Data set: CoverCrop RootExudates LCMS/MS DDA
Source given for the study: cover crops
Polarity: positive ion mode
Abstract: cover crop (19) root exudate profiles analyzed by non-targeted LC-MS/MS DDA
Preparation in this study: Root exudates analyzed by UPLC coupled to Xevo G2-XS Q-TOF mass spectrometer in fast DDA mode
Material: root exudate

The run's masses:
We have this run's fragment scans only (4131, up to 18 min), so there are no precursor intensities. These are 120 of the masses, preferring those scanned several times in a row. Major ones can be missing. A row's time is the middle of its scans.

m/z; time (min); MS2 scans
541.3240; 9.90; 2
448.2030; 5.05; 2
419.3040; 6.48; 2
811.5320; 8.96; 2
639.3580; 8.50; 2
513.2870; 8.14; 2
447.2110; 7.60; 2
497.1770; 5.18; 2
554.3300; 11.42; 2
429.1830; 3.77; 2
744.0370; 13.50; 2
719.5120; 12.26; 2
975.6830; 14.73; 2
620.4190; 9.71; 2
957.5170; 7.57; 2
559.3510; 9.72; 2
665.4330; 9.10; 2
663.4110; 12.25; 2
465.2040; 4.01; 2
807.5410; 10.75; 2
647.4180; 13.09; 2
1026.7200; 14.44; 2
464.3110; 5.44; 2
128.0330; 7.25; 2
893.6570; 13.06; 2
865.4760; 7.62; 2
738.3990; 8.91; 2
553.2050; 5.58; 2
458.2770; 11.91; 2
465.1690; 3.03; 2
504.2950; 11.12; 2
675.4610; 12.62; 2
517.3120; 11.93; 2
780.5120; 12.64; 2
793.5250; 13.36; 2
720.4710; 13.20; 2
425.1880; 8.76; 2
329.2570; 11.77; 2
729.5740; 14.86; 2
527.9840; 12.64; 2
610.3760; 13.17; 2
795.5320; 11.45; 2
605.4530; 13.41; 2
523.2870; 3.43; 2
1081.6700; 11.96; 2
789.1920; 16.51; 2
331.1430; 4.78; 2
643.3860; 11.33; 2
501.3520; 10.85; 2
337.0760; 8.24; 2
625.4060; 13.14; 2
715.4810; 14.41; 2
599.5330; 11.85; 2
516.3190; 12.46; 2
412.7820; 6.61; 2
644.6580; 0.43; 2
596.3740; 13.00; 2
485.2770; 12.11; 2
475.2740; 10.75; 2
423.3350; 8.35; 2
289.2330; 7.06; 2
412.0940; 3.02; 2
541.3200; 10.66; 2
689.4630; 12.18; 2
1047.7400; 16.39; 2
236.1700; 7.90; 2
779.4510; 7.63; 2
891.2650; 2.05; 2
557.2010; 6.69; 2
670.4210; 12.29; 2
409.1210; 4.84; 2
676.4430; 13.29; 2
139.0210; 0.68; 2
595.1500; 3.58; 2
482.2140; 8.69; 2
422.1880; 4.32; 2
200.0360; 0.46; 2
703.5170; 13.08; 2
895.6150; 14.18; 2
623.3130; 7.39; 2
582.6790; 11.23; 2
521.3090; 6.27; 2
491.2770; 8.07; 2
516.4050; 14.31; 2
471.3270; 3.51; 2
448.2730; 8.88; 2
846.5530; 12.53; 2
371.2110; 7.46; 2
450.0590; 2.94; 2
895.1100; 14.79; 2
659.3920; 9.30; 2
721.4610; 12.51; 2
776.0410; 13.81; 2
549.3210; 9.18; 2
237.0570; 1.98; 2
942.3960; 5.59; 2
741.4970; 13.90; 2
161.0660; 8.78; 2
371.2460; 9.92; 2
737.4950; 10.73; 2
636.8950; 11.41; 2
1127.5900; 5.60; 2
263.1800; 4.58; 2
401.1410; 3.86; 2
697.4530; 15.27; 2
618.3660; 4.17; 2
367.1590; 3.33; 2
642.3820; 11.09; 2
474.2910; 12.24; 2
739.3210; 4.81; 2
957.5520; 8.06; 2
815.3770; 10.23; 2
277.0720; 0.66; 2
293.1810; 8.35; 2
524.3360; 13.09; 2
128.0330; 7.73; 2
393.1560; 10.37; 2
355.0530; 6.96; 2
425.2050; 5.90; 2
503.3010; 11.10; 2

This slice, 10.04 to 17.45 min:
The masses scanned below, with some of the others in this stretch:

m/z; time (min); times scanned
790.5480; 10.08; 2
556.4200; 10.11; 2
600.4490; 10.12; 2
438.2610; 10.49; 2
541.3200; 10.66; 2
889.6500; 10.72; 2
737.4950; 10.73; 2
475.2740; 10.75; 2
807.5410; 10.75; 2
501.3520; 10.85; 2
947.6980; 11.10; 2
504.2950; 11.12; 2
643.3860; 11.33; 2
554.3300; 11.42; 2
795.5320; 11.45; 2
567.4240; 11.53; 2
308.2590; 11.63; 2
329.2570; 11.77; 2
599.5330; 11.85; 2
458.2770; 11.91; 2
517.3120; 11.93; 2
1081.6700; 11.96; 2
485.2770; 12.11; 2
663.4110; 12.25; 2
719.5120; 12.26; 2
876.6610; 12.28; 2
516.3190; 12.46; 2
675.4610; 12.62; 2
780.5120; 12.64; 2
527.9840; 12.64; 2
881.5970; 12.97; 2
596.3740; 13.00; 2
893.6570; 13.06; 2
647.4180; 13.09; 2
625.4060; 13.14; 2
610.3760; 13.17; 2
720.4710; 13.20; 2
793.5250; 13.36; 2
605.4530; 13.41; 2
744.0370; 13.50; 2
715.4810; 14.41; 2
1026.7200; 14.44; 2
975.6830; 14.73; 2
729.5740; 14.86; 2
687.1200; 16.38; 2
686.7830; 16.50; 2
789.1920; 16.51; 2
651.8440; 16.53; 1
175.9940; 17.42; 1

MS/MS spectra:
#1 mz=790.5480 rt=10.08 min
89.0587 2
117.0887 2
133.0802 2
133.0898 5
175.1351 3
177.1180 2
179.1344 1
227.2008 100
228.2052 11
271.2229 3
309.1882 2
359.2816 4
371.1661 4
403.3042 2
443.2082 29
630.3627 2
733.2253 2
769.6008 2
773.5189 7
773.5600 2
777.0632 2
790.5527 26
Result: [M+NH4]+ of C38H76O15; probably CCCCCCCCCCCC(=O)OCCOCCOCCOCCOCCOCCOCCOCCOCCOCCOCCOCCOCCO or a near isomer. Confidence 0.70. Likely class: Fatty Acyls.
Assigned peaks: 790.5527 = C38H80NO15+ precursor; 773.5189 = C38H77O15+ loss of NH3; 227.2008 = C14H27O2+

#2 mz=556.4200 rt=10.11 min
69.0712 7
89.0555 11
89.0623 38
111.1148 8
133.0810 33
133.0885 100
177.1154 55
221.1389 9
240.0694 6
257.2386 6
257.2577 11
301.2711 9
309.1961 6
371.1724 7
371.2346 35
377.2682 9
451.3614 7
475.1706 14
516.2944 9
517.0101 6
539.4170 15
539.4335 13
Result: Best ion formula, uncertain: C31H58NO7+. A better scan would help confirm this. Confidence 0.79.
Assigned peaks: 451.3614 = C24H51O7+; 301.2711 = C18H37O3+; 69.0712 = C5H9+

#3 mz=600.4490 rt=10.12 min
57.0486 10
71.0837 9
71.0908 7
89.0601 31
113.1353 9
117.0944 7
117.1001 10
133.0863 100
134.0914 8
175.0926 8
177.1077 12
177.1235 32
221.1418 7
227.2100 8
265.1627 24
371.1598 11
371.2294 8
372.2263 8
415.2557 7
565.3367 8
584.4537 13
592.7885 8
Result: Best ion formula, uncertain: C33H62NO8+. Confidence 0.57.
Assigned peaks: 265.1627 = C12H25O6+

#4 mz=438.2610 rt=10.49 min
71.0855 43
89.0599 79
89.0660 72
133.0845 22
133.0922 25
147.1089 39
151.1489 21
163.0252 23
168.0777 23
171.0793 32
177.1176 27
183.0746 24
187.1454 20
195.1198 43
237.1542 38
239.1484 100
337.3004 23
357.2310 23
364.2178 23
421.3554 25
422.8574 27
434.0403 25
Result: Best ion formula, uncertain: C25H37NNaO4+. This spectrum alone may not be enough to confirm it.

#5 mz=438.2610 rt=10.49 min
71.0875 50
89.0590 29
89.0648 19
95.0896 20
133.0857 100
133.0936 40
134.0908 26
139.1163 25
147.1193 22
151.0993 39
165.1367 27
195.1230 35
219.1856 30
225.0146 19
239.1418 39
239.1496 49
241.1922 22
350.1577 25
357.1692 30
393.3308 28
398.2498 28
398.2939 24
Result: Best ion formula, uncertain: C25H37NNaO4+. This spectrum alone may not be enough to confirm it.

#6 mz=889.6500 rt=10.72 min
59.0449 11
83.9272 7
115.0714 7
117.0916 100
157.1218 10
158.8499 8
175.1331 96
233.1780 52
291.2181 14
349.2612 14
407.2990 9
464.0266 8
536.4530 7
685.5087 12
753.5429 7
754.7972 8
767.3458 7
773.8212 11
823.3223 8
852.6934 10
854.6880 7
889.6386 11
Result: Tentatively CC(O)COC(C)COC(C)COC(C)COC(C)COC(C)COC(C)COC(C)COC(C)COC(C)COC(C)COC(C)COC(C)COC(C)COC(C)CO (C45H92O16, [M+H]+). Confidence 0.65. Likely class: Organooxygen compounds.
Assigned peaks: 889.6386 = C45H93O16+ precursor; 685.5087 = C35H73O12+; 407.2990 = C21H43O7+; 349.2612 = C18H37O6+; 291.2181 = C15H31O5+; 175.1331 = C9H19O3+; 157.1218 = C9H17O2+; 117.0916 = C6H13O2+
Possible structures for C45H92O16 [M+H]+ (probability): CC(O)COC(C)COC(C)COC(C)COC(C)COC(C)COC(C)COC(C)COC(C)COC(C)COC(C)COC(C)COC(C)COC(C)COC(C)CO 0.65; none of these 0.35

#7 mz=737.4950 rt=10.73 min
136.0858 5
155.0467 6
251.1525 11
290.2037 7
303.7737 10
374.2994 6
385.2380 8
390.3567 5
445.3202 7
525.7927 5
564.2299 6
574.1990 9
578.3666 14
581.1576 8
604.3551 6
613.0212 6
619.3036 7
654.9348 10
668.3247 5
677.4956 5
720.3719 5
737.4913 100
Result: Best ion formula, uncertain: C36H74NaO13+. Another ion of the same compound would help confirm this.

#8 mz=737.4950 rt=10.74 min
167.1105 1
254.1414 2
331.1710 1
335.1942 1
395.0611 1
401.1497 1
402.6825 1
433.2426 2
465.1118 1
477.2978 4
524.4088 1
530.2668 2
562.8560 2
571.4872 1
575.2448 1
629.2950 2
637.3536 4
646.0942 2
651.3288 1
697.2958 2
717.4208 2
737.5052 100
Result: Best ion formula, uncertain: C36H74NaO13+. Another ion of the same compound would help confirm this.

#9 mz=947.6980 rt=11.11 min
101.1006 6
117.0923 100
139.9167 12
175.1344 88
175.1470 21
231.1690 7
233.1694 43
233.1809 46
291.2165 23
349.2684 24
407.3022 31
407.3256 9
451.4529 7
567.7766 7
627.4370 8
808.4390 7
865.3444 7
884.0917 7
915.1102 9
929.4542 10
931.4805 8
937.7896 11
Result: Tentatively CC(O)COC(C)COC(C)COC(C)COC(C)COC(C)COC(C)COC(C)COC(C)COC(C)COC(C)COC(C)COC(C)COC(C)COC(C)COC(C)CO (C48H98O17, [M+H]+). A better scan would help confirm this. Confidence 0.67.
Assigned peaks: 627.4370 = C31H63O12+; 451.4529 = C30H59O2+; 407.3022 = C21H43O7+; 291.2165 = C15H31O5+; 175.1470 = C13H19+; 175.1344 = C9H19O3+; 117.0923 = C6H13O2+
Possible structures for C48H98O17 [M+H]+ (probability): CC(O)COC(C)COC(C)COC(C)COC(C)COC(C)COC(C)COC(C)COC(C)COC(C)COC(C)COC(C)COC(C)COC(C)COC(C)COC(C)CO 0.67; none of these 0.33

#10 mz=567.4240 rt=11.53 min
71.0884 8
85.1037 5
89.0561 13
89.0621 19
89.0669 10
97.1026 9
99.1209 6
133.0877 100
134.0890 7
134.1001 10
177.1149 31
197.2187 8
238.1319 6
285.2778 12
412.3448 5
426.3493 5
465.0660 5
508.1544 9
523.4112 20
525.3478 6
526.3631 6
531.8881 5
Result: Best ion formula, uncertain: C33H59O7+. Much of the strong signal is not assigned to this ion.

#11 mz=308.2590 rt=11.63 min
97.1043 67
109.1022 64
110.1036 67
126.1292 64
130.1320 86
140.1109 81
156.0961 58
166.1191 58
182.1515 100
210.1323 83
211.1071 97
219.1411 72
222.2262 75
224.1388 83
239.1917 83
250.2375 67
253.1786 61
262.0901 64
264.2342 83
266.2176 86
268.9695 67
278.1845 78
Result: Best ion formula, uncertain: C19H34NO2+.

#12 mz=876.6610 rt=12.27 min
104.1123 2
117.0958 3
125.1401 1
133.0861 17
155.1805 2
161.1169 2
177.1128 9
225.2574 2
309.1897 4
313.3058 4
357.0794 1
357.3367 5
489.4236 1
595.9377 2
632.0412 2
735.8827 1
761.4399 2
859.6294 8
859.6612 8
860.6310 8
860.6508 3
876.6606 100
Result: Best ion formula, uncertain: C44H94NO15+. Confidence 0.57.
Assigned peaks: 876.6606 = C44H94NO15+ precursor; 860.6310 = C43H90NO15+ loss of CH4; 859.6294 = C44H91O15+ loss of NH3; 357.3367 = C22H45O3+; 309.1897 = C14H29O7+; 225.2574 = C16H33+; 177.1128 = C8H17O4+; 161.1169 = C8H17O3+; 155.1805 = C11H23+; 133.0861 = C6H13O3+

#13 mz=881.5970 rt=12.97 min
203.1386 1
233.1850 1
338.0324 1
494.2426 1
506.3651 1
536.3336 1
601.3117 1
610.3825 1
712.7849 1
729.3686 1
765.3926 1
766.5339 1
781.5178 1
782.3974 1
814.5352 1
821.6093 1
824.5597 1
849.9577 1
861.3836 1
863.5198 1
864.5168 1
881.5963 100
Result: Best ion formula, uncertain: C44H90KO14+. Another ion of the same compound would help confirm this.

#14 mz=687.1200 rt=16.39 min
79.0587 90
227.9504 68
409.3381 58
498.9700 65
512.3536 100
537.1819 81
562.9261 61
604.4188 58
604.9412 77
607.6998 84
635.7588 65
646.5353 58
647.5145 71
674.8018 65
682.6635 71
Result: Likely inorganic or metal-containing ion. Confidence 0.65.

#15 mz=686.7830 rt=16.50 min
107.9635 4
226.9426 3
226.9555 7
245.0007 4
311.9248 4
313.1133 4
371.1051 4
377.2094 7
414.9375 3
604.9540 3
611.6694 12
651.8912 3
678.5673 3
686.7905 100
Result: Likely inorganic or metal-containing ion. Confidence 0.65.

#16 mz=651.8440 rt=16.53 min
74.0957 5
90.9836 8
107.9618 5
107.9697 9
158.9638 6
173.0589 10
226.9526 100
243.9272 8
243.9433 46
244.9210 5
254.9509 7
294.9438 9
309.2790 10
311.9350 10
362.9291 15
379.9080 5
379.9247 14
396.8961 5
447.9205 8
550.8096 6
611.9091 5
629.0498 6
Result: Likely inorganic or metal-containing ion. Confidence 0.65.

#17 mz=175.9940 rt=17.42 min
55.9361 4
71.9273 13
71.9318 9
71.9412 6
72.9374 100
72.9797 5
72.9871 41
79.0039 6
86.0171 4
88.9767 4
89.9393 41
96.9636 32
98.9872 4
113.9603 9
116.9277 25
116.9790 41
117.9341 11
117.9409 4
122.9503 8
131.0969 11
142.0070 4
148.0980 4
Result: Likely inorganic or metal-containing ion. Confidence 0.65.

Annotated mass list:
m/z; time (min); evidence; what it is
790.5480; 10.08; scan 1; likely CCCCCCCCCCCC(=O)OCCOCCOCCOCCOCCOCCOCCOCCOCCOCCOCCOCCOCCO or an isomer, C38H76O15 [M+NH4]+, usually a lab contaminant
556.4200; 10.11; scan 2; tentatively C31H58NO7+
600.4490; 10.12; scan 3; tentatively C33H62NO8+
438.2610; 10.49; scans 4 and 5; tentatively C25H37NNaO4+
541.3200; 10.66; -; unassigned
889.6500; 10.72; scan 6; tentatively CC(O)COC(C)COC(C)COC(C)COC(C)COC(C)COC(C)COC(C)COC(C)COC(C)COC(C)COC(C)COC(C)COC(C)COC(C)CO, C45H92O16 [M+H]+, usually a lab contaminant
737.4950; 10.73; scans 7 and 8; tentatively C36H74NaO13+
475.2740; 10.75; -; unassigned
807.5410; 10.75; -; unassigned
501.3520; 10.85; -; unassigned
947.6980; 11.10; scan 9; tentatively CC(O)COC(C)COC(C)COC(C)COC(C)COC(C)COC(C)COC(C)COC(C)COC(C)COC(C)COC(C)COC(C)COC(C)COC(C)COC(C)CO, C48H98O17 [M+H]+, usually a lab contaminant
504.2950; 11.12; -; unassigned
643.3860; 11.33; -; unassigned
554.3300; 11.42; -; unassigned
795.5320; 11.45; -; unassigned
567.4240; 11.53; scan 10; tentatively C33H59O7+ (the spectrum may be mixed)
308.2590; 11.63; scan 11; tentatively C19H34NO2+
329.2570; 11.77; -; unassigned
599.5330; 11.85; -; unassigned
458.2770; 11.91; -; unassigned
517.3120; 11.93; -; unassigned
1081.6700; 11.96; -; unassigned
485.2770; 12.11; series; likely an ethoxylated polymer, one of a series 44.026 Da apart in neutral mass
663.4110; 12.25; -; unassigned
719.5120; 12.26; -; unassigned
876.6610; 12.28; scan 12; tentatively C44H94NO15+
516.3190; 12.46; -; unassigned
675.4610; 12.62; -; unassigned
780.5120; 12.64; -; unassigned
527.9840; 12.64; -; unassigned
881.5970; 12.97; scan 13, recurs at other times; tentatively C44H90KO14+ (perhaps background, or a peak's tail)
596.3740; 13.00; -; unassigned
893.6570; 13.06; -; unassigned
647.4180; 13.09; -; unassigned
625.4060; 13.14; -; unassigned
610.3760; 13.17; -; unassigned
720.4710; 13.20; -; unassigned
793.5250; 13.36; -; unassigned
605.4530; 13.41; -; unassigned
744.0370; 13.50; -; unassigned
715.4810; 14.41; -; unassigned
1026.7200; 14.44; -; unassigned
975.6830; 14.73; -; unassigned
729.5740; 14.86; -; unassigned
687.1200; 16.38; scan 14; probably an inorganic or metal-containing ion
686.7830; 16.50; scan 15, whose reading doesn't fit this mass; unassigned
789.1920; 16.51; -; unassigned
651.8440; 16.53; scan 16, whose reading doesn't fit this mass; unassigned
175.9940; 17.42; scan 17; probably an inorganic or metal-containing ion